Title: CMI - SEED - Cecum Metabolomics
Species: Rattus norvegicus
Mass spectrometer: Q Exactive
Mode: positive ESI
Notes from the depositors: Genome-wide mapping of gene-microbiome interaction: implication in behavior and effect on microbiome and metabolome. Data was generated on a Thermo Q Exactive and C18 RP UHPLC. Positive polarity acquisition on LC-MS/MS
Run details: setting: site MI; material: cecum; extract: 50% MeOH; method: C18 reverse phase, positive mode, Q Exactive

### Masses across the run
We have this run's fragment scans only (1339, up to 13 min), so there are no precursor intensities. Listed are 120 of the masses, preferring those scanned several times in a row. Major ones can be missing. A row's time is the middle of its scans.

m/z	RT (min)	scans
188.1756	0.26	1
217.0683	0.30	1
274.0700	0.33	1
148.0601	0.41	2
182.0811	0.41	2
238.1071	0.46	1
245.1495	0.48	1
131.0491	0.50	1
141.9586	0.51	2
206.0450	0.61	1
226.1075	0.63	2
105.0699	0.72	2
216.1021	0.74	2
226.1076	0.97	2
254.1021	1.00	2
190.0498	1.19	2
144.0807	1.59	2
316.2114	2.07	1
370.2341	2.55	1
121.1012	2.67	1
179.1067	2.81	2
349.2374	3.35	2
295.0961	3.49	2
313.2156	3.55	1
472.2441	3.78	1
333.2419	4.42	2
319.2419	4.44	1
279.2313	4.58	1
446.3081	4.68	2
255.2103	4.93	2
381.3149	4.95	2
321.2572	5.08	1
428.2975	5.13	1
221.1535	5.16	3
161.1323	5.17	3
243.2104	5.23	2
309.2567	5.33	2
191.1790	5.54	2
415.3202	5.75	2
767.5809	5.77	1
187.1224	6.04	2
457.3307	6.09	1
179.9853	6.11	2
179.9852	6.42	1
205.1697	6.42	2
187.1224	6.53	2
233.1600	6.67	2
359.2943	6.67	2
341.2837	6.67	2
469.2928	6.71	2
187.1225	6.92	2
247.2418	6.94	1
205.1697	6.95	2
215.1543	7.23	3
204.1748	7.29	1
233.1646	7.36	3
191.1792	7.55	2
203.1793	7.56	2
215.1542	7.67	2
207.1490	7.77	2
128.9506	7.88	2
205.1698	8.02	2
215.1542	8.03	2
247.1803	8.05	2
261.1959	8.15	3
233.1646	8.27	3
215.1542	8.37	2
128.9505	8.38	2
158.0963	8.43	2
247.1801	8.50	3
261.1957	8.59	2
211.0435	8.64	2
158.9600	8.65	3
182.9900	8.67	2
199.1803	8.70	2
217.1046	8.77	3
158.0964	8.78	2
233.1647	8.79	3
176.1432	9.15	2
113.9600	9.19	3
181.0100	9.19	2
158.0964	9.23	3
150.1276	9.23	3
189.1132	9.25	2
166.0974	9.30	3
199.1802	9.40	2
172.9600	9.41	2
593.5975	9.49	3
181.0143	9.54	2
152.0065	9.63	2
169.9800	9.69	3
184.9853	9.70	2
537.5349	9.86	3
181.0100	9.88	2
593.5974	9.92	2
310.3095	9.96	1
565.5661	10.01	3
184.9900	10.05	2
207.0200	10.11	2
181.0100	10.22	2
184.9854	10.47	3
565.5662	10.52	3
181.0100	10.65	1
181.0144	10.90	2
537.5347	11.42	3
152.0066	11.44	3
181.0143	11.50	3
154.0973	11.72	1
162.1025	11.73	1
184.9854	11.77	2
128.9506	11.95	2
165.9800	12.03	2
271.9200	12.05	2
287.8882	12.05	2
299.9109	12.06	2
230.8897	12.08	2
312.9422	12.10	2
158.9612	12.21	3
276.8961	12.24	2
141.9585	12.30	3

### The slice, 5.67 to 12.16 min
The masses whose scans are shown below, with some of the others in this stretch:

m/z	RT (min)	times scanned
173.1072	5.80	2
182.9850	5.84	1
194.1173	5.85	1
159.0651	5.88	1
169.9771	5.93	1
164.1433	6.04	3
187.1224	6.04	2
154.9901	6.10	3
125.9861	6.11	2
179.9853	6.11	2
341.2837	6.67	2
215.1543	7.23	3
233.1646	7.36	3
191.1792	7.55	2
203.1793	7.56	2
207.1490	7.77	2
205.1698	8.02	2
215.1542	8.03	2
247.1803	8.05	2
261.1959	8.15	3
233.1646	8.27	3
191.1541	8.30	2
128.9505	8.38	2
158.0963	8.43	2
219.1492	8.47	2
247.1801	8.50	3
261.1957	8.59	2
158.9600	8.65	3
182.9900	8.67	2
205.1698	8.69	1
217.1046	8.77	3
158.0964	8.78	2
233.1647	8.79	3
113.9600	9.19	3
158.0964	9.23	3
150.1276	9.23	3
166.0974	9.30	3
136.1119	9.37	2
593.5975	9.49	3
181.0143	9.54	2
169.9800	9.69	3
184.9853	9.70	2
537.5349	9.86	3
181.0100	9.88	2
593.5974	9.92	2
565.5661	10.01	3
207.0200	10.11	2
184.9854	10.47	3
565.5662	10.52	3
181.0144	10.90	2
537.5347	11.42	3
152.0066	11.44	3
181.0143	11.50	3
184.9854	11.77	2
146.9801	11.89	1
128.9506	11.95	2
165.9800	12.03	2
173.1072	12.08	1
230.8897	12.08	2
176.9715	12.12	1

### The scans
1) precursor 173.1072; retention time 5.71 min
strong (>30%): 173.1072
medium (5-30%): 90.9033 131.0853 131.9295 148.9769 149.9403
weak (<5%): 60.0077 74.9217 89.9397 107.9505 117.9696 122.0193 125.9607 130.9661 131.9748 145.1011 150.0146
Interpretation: Likely inorganic or metal-containing ion. A better scan would help confirm this.

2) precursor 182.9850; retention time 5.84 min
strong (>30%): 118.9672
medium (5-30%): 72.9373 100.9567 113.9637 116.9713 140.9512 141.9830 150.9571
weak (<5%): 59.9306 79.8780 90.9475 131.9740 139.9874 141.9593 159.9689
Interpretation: Likely inorganic or metal-containing ion.

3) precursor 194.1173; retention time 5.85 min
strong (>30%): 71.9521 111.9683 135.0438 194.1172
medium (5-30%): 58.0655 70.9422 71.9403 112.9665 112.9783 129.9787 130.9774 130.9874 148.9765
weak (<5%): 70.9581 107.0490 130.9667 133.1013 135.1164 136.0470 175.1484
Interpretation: Likely formula C11H16NO2 ([M]+, ion C11H16NO2+).

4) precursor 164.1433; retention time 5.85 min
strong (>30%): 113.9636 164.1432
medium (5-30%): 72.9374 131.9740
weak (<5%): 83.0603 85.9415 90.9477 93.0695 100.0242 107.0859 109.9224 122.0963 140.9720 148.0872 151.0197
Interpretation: Likely inorganic or metal-containing ion.

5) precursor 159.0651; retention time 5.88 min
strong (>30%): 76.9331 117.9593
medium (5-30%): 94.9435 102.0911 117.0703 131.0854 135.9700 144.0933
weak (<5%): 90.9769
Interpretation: Likely inorganic or metal-containing ion. A better scan would help confirm this.

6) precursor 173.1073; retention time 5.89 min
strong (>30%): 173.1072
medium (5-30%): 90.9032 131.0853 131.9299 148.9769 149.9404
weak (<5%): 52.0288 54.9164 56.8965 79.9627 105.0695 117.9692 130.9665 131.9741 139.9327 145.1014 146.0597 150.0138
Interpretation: Likely inorganic or metal-containing ion. A better scan would help confirm this.

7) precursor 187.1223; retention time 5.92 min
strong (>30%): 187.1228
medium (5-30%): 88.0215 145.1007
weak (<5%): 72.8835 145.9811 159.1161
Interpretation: Best ion formula, uncertain: C12H15N2+. A better scan would help confirm this.

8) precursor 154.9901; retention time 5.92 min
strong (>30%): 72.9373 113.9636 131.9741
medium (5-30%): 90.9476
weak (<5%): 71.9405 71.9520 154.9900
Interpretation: Likely inorganic or metal-containing ion.

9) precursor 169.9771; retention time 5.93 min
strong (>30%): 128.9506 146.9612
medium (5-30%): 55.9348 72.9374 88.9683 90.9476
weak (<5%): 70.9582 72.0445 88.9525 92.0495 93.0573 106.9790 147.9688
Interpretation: Likely inorganic or metal-containing ion.

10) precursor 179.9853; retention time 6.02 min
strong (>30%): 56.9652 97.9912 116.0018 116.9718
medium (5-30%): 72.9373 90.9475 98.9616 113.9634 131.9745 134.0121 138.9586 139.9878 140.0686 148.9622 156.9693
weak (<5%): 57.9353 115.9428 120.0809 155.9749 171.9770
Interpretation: Likely inorganic or metal-containing ion.

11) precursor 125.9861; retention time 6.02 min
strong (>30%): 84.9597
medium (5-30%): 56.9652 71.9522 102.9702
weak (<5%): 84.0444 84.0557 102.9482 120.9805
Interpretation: Likely calcium adduct ion: CaC3H4NO2+.

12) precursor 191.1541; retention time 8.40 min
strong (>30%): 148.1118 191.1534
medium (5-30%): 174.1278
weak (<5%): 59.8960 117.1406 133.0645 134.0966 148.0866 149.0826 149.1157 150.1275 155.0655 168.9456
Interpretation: Likely formula C12H18N2 ([M+H]+, ion C12H19N2+).
Annotated peaks: 148.1118 C10H14N+ (C2H5N lost); 174.1278 C12H16N+ (NH3 lost); 191.1534 precursor

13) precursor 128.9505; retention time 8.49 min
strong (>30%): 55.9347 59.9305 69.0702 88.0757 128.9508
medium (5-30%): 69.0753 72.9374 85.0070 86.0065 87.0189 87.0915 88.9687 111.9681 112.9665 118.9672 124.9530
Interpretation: Likely inorganic or metal-containing ion. A better scan would help confirm this.

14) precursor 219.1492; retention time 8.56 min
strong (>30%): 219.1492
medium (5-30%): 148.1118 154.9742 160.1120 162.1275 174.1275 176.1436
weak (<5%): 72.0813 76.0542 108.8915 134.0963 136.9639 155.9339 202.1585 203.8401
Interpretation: Likely formula C13H18N2O ([M+H]+, ion C13H19N2O+).
Annotated peaks: 72.0813 C4H10N+; 134.0963 C9H12N+ (C4H7NO lost); 148.1118 C10H14N+ (C3H5NO lost); 160.1120 C11H14N+ (C2H5NO lost); 162.1275 C11H16N+ (C2H3NO lost); 174.1275 C12H16N+ (CH3NO lost); 176.1436 C12H18N+ (HNCO lost); 219.1492 precursor

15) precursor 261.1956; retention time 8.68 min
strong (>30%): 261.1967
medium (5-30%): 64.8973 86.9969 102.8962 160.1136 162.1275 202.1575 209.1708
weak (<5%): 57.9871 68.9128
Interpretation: Best ion formula, uncertain: C16H25N2O+. A better scan would help confirm this.

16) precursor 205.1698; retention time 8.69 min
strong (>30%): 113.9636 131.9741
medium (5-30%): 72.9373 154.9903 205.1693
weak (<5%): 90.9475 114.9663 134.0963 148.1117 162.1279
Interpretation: Best ion formula, uncertain: C13H21N2+. This spectrum alone may not be enough to confirm it. Some main peaks are unassigned, so the spectrum may be mixed.

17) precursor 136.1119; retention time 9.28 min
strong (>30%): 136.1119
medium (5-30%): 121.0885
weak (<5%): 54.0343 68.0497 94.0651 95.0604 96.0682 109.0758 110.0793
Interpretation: Ion formula C9H14N+; adduct and structure open.

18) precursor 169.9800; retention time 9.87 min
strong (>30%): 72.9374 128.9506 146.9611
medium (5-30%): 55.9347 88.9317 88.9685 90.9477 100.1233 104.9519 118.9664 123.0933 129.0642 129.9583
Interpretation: Likely inorganic or metal-containing ion.

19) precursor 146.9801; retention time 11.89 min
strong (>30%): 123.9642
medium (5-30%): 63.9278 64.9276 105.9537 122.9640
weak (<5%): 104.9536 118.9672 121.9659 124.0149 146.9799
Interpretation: Likely inorganic or metal-containing ion.

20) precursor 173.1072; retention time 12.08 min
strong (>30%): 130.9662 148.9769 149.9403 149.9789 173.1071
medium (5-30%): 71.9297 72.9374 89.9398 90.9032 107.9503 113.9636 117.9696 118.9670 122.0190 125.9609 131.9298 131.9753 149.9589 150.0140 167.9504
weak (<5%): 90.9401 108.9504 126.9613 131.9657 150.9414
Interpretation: Likely inorganic or metal-containing ion.

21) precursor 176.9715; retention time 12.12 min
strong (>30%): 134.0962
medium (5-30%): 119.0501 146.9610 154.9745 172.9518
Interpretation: Likely inorganic or metal-containing ion. A better scan would help confirm this.

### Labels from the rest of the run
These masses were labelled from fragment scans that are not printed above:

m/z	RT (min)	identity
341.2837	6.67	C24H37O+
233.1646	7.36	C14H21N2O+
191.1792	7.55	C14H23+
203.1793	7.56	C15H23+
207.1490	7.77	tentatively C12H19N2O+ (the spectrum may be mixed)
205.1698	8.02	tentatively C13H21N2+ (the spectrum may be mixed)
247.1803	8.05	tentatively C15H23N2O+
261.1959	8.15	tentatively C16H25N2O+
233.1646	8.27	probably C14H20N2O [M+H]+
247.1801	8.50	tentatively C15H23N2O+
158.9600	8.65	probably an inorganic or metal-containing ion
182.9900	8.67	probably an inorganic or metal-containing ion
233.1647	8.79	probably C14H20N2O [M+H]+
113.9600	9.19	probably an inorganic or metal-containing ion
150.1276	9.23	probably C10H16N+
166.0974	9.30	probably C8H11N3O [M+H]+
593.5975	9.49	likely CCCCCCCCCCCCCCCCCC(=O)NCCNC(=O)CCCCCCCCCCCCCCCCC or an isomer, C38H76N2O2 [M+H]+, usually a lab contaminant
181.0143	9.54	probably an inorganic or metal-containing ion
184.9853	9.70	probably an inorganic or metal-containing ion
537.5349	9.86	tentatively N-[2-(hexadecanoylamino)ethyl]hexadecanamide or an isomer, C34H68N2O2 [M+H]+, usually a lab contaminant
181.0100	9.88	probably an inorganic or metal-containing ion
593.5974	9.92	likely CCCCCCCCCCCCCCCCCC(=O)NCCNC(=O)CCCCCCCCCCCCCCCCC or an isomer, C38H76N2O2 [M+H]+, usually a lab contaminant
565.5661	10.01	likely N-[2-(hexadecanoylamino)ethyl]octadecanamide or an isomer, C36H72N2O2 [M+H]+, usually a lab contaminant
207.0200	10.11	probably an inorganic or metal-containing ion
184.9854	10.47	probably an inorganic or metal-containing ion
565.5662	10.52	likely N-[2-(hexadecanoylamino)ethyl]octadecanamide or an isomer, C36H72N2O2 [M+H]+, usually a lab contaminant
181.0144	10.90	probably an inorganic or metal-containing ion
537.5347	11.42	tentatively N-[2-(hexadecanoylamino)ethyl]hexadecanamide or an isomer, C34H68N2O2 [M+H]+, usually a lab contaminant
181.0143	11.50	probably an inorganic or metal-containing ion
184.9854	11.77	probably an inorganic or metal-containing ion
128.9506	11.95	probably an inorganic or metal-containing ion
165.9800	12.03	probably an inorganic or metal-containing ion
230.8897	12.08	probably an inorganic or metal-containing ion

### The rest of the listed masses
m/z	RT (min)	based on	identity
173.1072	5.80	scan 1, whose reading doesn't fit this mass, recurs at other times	unknown (perhaps background, or a peak's tail)
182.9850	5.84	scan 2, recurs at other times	probably an inorganic or metal-containing ion (perhaps background, or a peak's tail)
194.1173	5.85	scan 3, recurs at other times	probably C11H16NO2 [M]+ (perhaps background, or a peak's tail)
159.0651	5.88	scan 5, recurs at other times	probably an inorganic or metal-containing ion (perhaps background, or a peak's tail)
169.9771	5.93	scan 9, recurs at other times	probably an inorganic or metal-containing ion (perhaps background, or a peak's tail)
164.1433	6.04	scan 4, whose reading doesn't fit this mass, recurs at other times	unknown (perhaps background, or a peak's tail)
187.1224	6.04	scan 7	tentatively C12H15N2+
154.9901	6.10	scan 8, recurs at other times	probably an inorganic or metal-containing ion (perhaps background, or a peak's tail)
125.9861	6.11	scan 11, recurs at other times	probably a calcium adduct ion (perhaps background, or a peak's tail)
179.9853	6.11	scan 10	probably an inorganic or metal-containing ion
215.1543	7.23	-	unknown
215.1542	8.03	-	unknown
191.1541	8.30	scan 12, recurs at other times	probably C12H18N2 [M+H]+ (perhaps background, or a peak's tail)
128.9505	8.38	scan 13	probably an inorganic or metal-containing ion
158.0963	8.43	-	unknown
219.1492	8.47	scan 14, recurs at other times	probably C13H18N2O [M+H]+ (perhaps background, or a peak's tail)
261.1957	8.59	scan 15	tentatively C16H25N2O+
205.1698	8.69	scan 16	tentatively C13H21N2+ (the spectrum may be mixed)
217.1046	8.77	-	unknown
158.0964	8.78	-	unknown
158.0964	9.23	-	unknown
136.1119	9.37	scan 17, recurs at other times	probably C9H14N+ (perhaps background, or a peak's tail)
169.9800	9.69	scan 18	probably an inorganic or metal-containing ion
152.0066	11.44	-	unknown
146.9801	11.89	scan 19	probably an inorganic or metal-containing ion
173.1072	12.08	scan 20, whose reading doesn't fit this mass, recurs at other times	unknown (perhaps background, or a peak's tail)
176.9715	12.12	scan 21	probably an inorganic or metal-containing ion